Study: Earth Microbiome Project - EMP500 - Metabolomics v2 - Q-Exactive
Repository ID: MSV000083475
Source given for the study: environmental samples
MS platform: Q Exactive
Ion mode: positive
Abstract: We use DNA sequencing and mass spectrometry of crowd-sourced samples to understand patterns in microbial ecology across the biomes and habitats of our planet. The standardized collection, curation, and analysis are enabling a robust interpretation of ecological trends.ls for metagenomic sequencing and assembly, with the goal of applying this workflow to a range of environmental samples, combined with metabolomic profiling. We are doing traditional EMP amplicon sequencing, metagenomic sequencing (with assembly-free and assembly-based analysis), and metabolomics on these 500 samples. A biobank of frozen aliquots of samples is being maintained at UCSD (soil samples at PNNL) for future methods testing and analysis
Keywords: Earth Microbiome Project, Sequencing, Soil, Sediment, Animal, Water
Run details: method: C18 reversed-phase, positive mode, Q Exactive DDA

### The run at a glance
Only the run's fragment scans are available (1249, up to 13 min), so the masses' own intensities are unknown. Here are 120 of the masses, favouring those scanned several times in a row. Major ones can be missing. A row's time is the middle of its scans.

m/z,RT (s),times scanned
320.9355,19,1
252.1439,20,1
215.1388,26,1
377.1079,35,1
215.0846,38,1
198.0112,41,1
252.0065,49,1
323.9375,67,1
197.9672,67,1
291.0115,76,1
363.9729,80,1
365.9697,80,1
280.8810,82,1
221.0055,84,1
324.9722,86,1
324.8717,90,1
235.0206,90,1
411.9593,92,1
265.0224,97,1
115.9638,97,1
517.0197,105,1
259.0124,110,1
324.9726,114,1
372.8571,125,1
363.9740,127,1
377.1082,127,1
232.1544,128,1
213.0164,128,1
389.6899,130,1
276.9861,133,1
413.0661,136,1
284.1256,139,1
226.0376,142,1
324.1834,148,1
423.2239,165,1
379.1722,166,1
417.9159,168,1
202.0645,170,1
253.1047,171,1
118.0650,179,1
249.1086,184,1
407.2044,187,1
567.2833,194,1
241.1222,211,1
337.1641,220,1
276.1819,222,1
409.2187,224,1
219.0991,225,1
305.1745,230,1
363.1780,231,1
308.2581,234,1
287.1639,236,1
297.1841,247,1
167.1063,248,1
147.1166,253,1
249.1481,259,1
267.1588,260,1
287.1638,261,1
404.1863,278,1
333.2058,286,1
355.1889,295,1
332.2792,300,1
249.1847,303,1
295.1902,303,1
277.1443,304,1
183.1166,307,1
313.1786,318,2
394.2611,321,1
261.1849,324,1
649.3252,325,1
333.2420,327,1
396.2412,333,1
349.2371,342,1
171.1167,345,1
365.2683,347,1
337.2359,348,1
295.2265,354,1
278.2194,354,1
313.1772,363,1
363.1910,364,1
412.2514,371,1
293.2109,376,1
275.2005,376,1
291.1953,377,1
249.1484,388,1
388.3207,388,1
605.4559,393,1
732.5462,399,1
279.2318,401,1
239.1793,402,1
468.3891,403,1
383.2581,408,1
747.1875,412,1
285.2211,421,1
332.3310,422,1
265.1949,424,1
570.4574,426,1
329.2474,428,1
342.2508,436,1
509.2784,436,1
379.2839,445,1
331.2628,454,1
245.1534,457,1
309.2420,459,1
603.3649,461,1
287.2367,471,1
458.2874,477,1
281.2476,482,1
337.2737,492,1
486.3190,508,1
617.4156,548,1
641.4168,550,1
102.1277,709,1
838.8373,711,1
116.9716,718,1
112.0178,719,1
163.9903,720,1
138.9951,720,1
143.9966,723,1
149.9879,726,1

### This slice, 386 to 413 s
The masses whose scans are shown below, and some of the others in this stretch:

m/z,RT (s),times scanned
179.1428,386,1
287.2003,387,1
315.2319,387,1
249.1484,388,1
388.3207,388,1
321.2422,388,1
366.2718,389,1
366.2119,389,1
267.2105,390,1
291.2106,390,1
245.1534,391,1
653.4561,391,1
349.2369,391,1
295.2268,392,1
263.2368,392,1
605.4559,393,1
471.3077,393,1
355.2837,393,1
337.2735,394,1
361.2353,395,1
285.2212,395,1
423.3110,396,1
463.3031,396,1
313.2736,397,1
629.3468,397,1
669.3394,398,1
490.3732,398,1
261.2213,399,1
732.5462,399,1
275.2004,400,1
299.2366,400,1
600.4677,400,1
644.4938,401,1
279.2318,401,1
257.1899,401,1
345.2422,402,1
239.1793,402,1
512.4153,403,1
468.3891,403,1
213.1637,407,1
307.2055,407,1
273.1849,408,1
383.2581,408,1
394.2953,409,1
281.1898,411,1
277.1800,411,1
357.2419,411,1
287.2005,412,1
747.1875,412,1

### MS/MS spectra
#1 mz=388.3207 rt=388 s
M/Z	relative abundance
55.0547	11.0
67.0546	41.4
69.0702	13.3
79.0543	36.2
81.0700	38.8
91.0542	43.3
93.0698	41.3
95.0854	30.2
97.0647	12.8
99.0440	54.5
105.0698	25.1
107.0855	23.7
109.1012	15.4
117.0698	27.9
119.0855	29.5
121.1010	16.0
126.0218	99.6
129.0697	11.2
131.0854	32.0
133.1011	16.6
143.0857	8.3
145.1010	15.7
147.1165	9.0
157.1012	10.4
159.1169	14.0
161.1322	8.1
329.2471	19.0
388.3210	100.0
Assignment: Composition C25H42NO2+; not identified further.
Assigned peaks:
  388.3210: precursor
  329.2471: C22H33O2+
  161.1322: C12H17+
  159.1169: C12H15+
  157.1012: C12H13+
  147.1165: C11H15+
  143.0857: C11H11+
  133.1011: C10H13+
  131.0854: C10H11+
  129.0697: C10H9+
  121.1010: C9H13+
  119.0855: C9H11+
  117.0698: C9H9+
  109.1012: C8H13+
  107.0855: C8H11+
  105.0698: C8H9+
  99.0440: C5H7O2+
  97.0647: C6H9O+
  95.0854: C7H11+
  93.0698: C7H9+
  91.0542: C7H7+
  81.0700: C6H9+
  79.0543: C6H7+
  69.0702: C5H9+
  67.0546: C5H7+
  55.0547: C4H7+

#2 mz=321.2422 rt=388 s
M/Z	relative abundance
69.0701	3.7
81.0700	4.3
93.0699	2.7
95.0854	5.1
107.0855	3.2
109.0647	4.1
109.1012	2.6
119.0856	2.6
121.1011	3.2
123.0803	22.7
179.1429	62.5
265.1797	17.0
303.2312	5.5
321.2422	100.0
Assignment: Tentatively the lipid FA 20:4;O (C20H32O3, [M+H]+).
Assigned peaks:
  321.2422: precursor
  303.2312: C20H31O2+
  265.1797: C16H25O3+
  179.1429: C12H19O+
  123.0803: C8H11O+
  121.1011: C9H13+
  119.0856: C9H11+
  109.1012: C8H13+
  109.0647: C7H9O+
  107.0855: C8H11+
  95.0854: C7H11+
  93.0699: C7H9+
  81.0700: C6H9+
  69.0701: C5H9+

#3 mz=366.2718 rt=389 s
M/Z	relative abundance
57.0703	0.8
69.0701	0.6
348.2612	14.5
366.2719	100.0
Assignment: Composition C22H37O4+; not identified further. The selected precursor is its M+1 isotope peak.

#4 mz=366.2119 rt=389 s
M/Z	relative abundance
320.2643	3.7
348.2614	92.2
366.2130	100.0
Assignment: Best ion formula, uncertain: C22H30NaO3+. The selected precursor is its M+1 isotope peak.

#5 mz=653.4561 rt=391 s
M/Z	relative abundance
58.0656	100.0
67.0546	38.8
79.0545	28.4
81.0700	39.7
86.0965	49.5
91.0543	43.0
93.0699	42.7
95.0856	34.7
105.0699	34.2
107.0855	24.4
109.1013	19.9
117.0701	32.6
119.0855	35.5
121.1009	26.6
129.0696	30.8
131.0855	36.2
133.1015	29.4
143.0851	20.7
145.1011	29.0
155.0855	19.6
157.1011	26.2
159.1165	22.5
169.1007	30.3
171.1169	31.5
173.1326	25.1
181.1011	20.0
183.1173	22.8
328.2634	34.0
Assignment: By mass alone: 173.1326 C13H17+, 171.1169 C13H15+, 169.1007 C13H13+, 159.1165 C12H15+, 157.1011 C12H13+, 155.0855 C12H11+, 143.0851 C11H11+, 133.1015 C10H13+, 131.0855 C10H11+, 129.0696 C10H9+, 121.1009 C9H13+, 119.0855 C9H11+, 117.0701 C9H9+, 109.1013 C8H13+, 107.0855 C8H11+, 105.0699 C8H9+, 95.0856 C7H11+, 93.0699 C7H9+, 91.0543 C7H7+, 86.0965 C5H12N+, 81.0700 C6H9+, 79.0545 C6H7+, 67.0546 C5H7+. Possible markers: 91.0543 (benzyl or tropylium), 86.0965 (leucine or isoleucine immonium).

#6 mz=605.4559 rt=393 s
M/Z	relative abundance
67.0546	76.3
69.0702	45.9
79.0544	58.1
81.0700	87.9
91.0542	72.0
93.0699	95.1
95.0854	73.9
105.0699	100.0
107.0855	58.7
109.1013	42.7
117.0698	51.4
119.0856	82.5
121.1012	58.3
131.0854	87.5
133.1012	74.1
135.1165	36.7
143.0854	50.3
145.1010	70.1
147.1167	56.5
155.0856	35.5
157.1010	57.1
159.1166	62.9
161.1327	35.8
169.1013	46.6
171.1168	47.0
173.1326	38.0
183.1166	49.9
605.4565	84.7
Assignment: Best ion formula, uncertain: C40H61O4+.
Assigned peaks:
  605.4565: precursor
  183.1166: C14H15+
  173.1326: C13H17+
  171.1168: C13H15+
  169.1013: C13H13+
  161.1327: C12H17+
  159.1166: C12H15+
  157.1010: C12H13+
  155.0856: C12H11+
  147.1167: C11H15+
  143.0854: C11H11+
  135.1165: C10H15+
  133.1012: C10H13+
  131.0854: C10H11+
  121.1012: C9H13+
  119.0856: C9H11+
  117.0698: C9H9+
  109.1013: C8H13+
  107.0855: C8H11+
  105.0699: C8H9+
  95.0854: C7H11+
  93.0699: C7H9+
  91.0542: C7H7+
  81.0700: C6H9+
  79.0544: C6H7+
  69.0702: C5H9+
  67.0546: C5H7+

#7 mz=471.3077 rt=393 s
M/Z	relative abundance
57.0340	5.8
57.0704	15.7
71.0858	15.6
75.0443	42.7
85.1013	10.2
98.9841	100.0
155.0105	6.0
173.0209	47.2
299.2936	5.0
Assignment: Tentatively the lipid LPG O-16:0 (C22H47O8P, [M+H]+).
Assigned peaks:
  299.2936: C19H39O2+
  173.0209: C3H10O6P+
  155.0105: C3H8O5P+
  98.9841: H4O4P+
  85.1013: C6H13+
  75.0443: C3H7O2+
  71.0858: C5H11+
  57.0704: C4H9+
  57.0340: C3H5O+

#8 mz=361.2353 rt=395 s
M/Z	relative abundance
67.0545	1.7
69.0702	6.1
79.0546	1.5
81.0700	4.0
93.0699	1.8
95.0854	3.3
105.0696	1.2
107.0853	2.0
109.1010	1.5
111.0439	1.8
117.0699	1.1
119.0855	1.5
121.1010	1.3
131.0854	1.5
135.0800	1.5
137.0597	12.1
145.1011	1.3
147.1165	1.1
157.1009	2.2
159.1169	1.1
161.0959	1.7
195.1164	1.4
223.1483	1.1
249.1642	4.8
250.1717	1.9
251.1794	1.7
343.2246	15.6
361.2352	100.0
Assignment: Best ion formula, uncertain: C20H34NaO4+. This scan alone may not settle the call.
Assigned peaks:
  361.2352: precursor
  343.2246: C20H32NaO3+
  251.1794: C19H23+
  223.1483: C17H19+
  195.1164: C15H15+
  161.0959: C11H13O+
  159.1169: C12H15+
  157.1009: C12H13+
  147.1165: C11H15+
  137.0597: C8H9O2+
  135.0800: C9H11O+
  131.0854: C10H11+
  121.1010: C9H13+
  119.0855: C9H11+
  117.0699: C9H9+
  111.0439: C6H7O2+
  109.1010: C8H13+
  107.0853: C8H11+
  105.0696: C8H9+
  95.0854: C7H11+
  93.0699: C7H9+
  81.0700: C6H9+
  79.0546: C6H7+
  69.0702: C5H9+
  67.0545: C5H7+

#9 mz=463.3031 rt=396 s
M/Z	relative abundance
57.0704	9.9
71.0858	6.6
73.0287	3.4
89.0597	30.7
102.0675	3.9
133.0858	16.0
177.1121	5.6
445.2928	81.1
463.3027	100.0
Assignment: Best ion formula, uncertain: C25H44NaO6+. Another ion of the same compound would help confirm this.
Assigned peaks:
  463.3027: precursor
  445.2928: C25H42NaO5+
  73.0287: C3H5O2+
  71.0858: C5H11+
  57.0704: C4H9+

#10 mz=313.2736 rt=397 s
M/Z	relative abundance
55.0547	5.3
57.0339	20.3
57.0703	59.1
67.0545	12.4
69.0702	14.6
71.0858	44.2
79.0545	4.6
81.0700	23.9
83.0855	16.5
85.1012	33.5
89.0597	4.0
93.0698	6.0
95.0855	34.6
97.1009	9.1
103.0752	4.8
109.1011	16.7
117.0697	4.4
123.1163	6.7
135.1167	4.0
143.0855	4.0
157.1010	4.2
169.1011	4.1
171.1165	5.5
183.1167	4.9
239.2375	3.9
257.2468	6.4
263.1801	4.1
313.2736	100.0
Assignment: Likely the lipid MG 16:0 (C19H38O4, [M+H-H2O]+).
Assigned peaks:
  313.2736: precursor
  257.2468: C16H33O2+
  239.2375: C16H31O+
  135.1167: C10H15+
  123.1163: C9H15+
  117.0697: C9H9+
  109.1011: C8H13+
  103.0752: C5H11O2+
  97.1009: C7H13+
  95.0855: C7H11+
  93.0698: C7H9+
  85.1012: C6H13+
  83.0855: C6H11+
  81.0700: C6H9+
  79.0545: C6H7+
  71.0858: C5H11+
  69.0702: C5H9+
  67.0545: C5H7+
  57.0703: C4H9+
  57.0339: C3H5O+
  55.0547: C4H7+

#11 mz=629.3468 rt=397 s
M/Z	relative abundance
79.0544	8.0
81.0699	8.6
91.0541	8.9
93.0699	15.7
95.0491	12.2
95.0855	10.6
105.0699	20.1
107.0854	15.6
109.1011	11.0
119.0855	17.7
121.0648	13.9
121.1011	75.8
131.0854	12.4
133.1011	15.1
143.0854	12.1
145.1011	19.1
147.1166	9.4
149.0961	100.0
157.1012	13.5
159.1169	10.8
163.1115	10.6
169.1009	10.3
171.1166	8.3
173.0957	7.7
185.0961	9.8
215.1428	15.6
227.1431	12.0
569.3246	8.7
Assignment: Candidate ion formulas, none certain: C39H49O7+, score 0.73. Top candidate: [M+H]+ of C39H48O7. Assuming C39H49O7+: assigned ions: 569.3246 C37H45O5+, 227.1431 C16H19O+, 215.1428 C15H19O+, 185.0961 C13H13O+, 173.0957 C12H13O+, 171.1166 C13H15+, 169.1009 C13H13+, 163.1115 C11H15O+, 159.1169 C12H15+, 157.1012 C12H13+, 149.0961 C10H13O+, 147.1166 C11H15+, 143.0854 C11H11+, 133.1011 C10H13+, 131.0854 C10H11+, 121.1011 C9H13+, 121.0648 C8H9O+, 119.0855 C9H11+, 109.1011 C8H13+, 107.0854 C8H11+, 105.0699 C8H9+, 95.0855 C7H11+, 95.0491 C6H7O+, 93.0699 C7H9+, 91.0541 C7H7+, 81.0699 C6H9+, 79.0544 C6H7+.

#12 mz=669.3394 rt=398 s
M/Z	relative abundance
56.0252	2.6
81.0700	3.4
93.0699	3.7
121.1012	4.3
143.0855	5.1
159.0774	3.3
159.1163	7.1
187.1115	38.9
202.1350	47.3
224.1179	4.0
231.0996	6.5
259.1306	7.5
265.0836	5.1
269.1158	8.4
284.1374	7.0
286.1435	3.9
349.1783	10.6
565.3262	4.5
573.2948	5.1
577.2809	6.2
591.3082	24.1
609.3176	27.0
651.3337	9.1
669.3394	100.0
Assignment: Losses from the precursor: C2H4O2 to 609.3176. By mass alone: 159.1163 C12H15+, 143.0855 C11H11+, 121.1012 C9H13+, 93.0699 C7H9+, 81.0700 C6H9+.

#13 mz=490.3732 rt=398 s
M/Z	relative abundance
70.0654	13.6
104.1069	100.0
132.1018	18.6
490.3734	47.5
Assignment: Likely LDGCC 16:0, CCCCCCCCCCCCCCCC(=O)OCC(O)COC(OCC[N+](C)(C)C)C(=O)[O-] or a close isomer (C26H51NO7, [M+H]+).
Assigned peaks:
  490.3734: precursor
  132.1018: C6H14NO2+
  104.1069: C5H14NO+
  70.0654: C4H8N+

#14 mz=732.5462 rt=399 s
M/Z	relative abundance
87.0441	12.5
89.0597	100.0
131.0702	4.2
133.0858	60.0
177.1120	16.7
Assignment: [M+NH4]+ of C36H74O13; a weak lead is CCCCCCCCCCCCOCCOCCOCCOCCOCCOCCOCCOCCOCCOCCOCCOCCO or something close to it. Class: Organooxygen compounds.
Assigned peaks:
  177.1120: C8H17O4+
  133.0858: C6H13O3+
  131.0702: C6H11O3+
  89.0597: C4H9O2+
  87.0441: C4H7O2+

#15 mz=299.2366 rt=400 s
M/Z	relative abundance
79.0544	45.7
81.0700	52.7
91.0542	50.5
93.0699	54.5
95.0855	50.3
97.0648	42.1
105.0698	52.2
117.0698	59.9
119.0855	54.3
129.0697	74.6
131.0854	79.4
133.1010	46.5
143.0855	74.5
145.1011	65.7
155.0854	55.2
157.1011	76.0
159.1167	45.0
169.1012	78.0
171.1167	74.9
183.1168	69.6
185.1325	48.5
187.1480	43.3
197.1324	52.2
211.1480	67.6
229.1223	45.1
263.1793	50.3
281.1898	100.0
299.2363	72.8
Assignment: Best ion formula, uncertain: C21H31O+.
Assigned peaks:
  299.2363: precursor
  211.1480: C16H19+
  197.1324: C15H17+
  187.1480: C14H19+
  185.1325: C14H17+
  183.1168: C14H15+
  171.1167: C13H15+
  169.1012: C13H13+
  159.1167: C12H15+
  157.1011: C12H13+
  155.0854: C12H11+
  143.0855: C11H11+
  133.1010: C10H13+
  131.0854: C10H11+
  129.0697: C10H9+
  119.0855: C9H11+
  117.0698: C9H9+
  105.0698: C8H9+
  97.0648: C6H9O+
  95.0855: C7H11+
  93.0699: C7H9+
  91.0542: C7H7+
  81.0700: C6H9+
  79.0544: C6H7+

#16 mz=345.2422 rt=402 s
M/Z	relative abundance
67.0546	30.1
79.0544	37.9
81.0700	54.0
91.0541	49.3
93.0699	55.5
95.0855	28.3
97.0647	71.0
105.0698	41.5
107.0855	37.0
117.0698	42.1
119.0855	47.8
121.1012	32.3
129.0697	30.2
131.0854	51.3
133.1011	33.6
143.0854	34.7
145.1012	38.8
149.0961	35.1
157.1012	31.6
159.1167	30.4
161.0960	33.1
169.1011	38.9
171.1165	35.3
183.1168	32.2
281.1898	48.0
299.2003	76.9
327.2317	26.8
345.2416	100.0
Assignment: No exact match. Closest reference: Canrenoic acid, CC12CCC(=O)C=C1C=CC1C2CCC2(C)C1CCC2(O)CCC(=O)O ([M+H]+ 359.2217), shifted by -13.9793 (+H2 -O). So [M+H]+ of C22H32O3. The scaffold is a hypothesis.
Assigned peaks:
  345.2416: precursor
  183.1168: C14H15+
  171.1165: C13H15+
  169.1011: C13H13+
  161.0960: C11H13O+
  159.1167: C12H15+
  157.1012: C12H13+
  149.0961: C10H13O+
  143.0854: C11H11+
  133.1011: C10H13+
  131.0854: C10H11+
  129.0697: C10H9+
  121.1012: C9H13+
  119.0855: C9H11+
  117.0698: C9H9+
  107.0855: C8H11+
  105.0698: C8H9+
  97.0647: C6H9O+
  95.0855: C7H11+
  93.0699: C7H9+
  91.0541: C7H7+
  81.0700: C6H9+
  79.0544: C6H7+
  67.0546: C5H7+

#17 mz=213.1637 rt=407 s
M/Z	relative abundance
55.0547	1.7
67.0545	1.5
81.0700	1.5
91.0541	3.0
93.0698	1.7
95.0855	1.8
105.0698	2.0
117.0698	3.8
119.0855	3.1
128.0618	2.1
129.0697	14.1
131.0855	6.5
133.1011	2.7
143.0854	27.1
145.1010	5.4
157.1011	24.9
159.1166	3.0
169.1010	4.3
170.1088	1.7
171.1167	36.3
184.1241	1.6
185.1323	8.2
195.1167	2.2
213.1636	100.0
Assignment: Composition C16H21+; not identified further.
Assigned peaks:
  213.1636: precursor
  185.1323: C14H17+
  171.1167: C13H15+
  169.1010: C13H13+
  159.1166: C12H15+
  157.1011: C12H13+
  143.0854: C11H11+
  133.1011: C10H13+
  131.0855: C10H11+
  129.0697: C10H9+
  119.0855: C9H11+
  117.0698: C9H9+
  105.0698: C8H9+
  95.0855: C7H11+
  93.0698: C7H9+
  91.0541: C7H7+
  81.0700: C6H9+
  67.0545: C5H7+
  55.0547: C4H7+

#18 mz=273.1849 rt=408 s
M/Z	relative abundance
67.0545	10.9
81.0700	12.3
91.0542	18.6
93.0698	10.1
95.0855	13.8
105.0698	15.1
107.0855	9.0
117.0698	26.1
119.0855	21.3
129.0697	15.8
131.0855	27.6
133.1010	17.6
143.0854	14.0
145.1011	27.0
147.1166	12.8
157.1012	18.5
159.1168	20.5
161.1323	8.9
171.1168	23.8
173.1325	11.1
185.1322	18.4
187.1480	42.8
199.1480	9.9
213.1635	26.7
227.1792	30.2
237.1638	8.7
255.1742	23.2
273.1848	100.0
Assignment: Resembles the [M+H-H2O]+ spectrum of FA 20:5;O (m/z 301.2162); the precursor differs by -C2H4. Ion formula C18H25O2+. The scaffold is a hypothesis.
Assigned peaks:
  273.1848: precursor
  255.1742: C18H23O+
  237.1638: C18H21+
  213.1635: C16H21+
  199.1480: C15H19+
  187.1480: C14H19+
  185.1322: C14H17+
  173.1325: C13H17+
  171.1168: C13H15+
  161.1323: C12H17+
  159.1168: C12H15+
  157.1012: C12H13+
  147.1166: C11H15+
  143.0854: C11H11+
  133.1010: C10H13+
  131.0855: C10H11+
  129.0697: C10H9+
  119.0855: C9H11+
  117.0698: C9H9+
  107.0855: C8H11+
  105.0698: C8H9+
  95.0855: C7H11+
  93.0698: C7H9+
  91.0542: C7H7+
  81.0700: C6H9+
  67.0545: C5H7+

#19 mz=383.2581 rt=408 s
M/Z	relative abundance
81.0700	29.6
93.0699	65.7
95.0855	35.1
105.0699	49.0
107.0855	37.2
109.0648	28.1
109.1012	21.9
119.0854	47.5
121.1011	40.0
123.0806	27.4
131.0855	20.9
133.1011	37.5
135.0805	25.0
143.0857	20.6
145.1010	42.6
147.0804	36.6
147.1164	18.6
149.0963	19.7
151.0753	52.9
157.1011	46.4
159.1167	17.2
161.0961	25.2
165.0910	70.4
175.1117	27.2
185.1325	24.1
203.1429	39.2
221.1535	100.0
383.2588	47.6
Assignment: Composition C25H35O3+; not identified further.
Assigned peaks:
  383.2588: precursor
  221.1535: C14H21O2+
  203.1429: C14H19O+
  185.1325: C14H17+
  175.1117: C12H15O+
  165.0910: C10H13O2+
  161.0961: C11H13O+
  159.1167: C12H15+
  157.1011: C12H13+
  151.0753: C9H11O2+
  149.0963: C10H13O+
  147.1164: C11H15+
  147.0804: C10H11O+
  143.0857: C11H11+
  135.0805: C9H11O+
  133.1011: C10H13+
  131.0855: C10H11+
  123.0806: C8H11O+
  121.1011: C9H13+
  119.0854: C9H11+
  109.1012: C8H13+
  109.0648: C7H9O+
  107.0855: C8H11+
  105.0699: C8H9+
  95.0855: C7H11+
  93.0699: C7H9+
  81.0700: C6H9+

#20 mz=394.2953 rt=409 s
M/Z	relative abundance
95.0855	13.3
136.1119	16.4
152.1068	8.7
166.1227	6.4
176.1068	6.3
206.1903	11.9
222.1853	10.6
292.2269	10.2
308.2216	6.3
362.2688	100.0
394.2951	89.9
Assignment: Composition C23H40NO4+; not identified further.
Assigned peaks:
  394.2951: precursor
  362.2688: C22H36NO3+
  308.2216: C18H30NO3+
  292.2269: C18H30NO2+
  222.1853: C14H24NO+
  206.1903: C14H24N+
  176.1068: C11H14NO+
  166.1227: C10H16NO+
  152.1068: C9H14NO+
  136.1119: C9H14N+
  95.0855: C7H11+

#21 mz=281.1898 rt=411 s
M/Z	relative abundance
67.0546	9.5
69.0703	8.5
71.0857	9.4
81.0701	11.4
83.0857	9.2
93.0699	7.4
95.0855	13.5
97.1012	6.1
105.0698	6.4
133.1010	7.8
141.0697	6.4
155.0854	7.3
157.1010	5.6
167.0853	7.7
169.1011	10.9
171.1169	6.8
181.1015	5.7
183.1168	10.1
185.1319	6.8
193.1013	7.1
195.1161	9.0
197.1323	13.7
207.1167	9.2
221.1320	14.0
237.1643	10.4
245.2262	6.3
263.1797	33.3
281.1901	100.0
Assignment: Composition C20H25O+; not identified further.
Assigned peaks:
  281.1901: precursor
  263.1797: C20H23+
  237.1643: C18H21+
  221.1320: C17H17+
  207.1167: C16H15+
  197.1323: C15H17+
  195.1161: C15H15+
  193.1013: C15H13+
  185.1319: C14H17+
  183.1168: C14H15+
  181.1015: C14H13+
  171.1169: C13H15+
  169.1011: C13H13+
  167.0853: C13H11+
  157.1010: C12H13+
  155.0854: C12H11+
  141.0697: C11H9+
  133.1010: C10H13+
  105.0698: C8H9+
  97.1012: C7H13+
  95.0855: C7H11+
  93.0699: C7H9+
  83.0857: C6H11+
  81.0701: C6H9+
  71.0857: C5H11+
  69.0703: C5H9+
  67.0546: C5H7+

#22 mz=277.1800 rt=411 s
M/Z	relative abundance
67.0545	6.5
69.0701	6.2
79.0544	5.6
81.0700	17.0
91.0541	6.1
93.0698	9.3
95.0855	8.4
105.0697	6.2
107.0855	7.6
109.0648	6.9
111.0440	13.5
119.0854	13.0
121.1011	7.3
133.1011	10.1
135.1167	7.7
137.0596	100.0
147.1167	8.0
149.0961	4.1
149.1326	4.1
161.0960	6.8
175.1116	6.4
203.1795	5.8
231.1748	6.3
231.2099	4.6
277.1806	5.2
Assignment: Composition C17H25O3+; not identified further.
Assigned peaks:
  277.1806: precursor
  231.1748: C16H23O+
  203.1795: C15H23+
  175.1116: C12H15O+
  161.0960: C11H13O+
  149.1326: C11H17+
  149.0961: C10H13O+
  147.1167: C11H15+
  137.0596: C8H9O2+
  135.1167: C10H15+
  133.1011: C10H13+
  121.1011: C9H13+
  119.0854: C9H11+
  111.0440: C6H7O2+
  109.0648: C7H9O+
  107.0855: C8H11+
  105.0697: C8H9+
  95.0855: C7H11+
  93.0698: C7H9+
  91.0541: C7H7+
  81.0700: C6H9+
  79.0544: C6H7+
  69.0701: C5H9+
  67.0545: C5H7+

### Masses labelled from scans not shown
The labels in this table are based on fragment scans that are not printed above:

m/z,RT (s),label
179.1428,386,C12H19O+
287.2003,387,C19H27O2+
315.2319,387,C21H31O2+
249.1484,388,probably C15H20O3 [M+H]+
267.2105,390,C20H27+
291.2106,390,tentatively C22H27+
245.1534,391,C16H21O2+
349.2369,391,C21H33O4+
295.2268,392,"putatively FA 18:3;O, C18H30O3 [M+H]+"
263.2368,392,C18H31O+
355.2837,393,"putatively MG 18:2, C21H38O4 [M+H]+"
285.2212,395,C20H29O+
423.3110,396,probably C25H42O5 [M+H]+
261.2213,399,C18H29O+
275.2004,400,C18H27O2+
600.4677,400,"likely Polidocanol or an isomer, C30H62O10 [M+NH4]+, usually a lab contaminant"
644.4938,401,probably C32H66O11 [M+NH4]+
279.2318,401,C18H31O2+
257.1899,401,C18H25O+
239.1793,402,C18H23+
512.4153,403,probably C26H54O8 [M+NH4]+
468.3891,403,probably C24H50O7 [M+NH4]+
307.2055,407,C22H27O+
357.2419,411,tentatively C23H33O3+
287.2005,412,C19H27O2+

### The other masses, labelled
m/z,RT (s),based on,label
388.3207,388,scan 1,C25H42NO2+
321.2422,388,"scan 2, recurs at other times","tentatively FA 20:4;O, C20H32O3 [M+H]+ (perhaps background, or a peak's tail)"
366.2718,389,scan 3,perhaps an isotope peak of C22H37O4+
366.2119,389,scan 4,perhaps an isotope peak of C22H30NaO3+
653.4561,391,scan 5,not assigned
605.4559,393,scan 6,tentatively C40H61O4+
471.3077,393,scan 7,"tentatively LPG O-16:0, C22H47O8P [M+H]+"
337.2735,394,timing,probably [M+H-H2O]+ of the molecule that gives 355.2837 (putatively MG 18:2)
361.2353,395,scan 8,tentatively C20H34NaO4+
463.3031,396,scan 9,tentatively C25H44NaO6+
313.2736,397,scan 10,"likely MG 16:0, C19H38O4 [M+H-H2O]+"
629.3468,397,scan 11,not assigned
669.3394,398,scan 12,not assigned
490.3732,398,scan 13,"likely LDGCC 16:0 or an isomer, C26H51NO7 [M+H]+"
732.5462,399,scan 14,"tentatively CCCCCCCCCCCCOCCOCCOCCOCCOCCOCCOCCOCCOCCOCCOCCOCCO or an isomer, C36H74O13 [M+NH4]+, usually a lab contaminant"
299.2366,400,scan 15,tentatively C21H31O+
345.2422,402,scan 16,probably C22H32O3 [M+H]+
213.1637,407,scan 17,C16H21+
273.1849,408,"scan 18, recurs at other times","C18H25O2+ (perhaps background, or a peak's tail)"
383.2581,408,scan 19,C25H35O3+
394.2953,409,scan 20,C23H40NO4+
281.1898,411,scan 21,C20H25O+
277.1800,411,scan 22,C17H25O3+
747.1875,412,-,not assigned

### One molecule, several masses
- At 393 s, 2 masses probably come from one molecule, putatively MG 18:2 (C21H38O4): 355.2837 [M+H]+ and 337.2735 [M+H-H2O]+.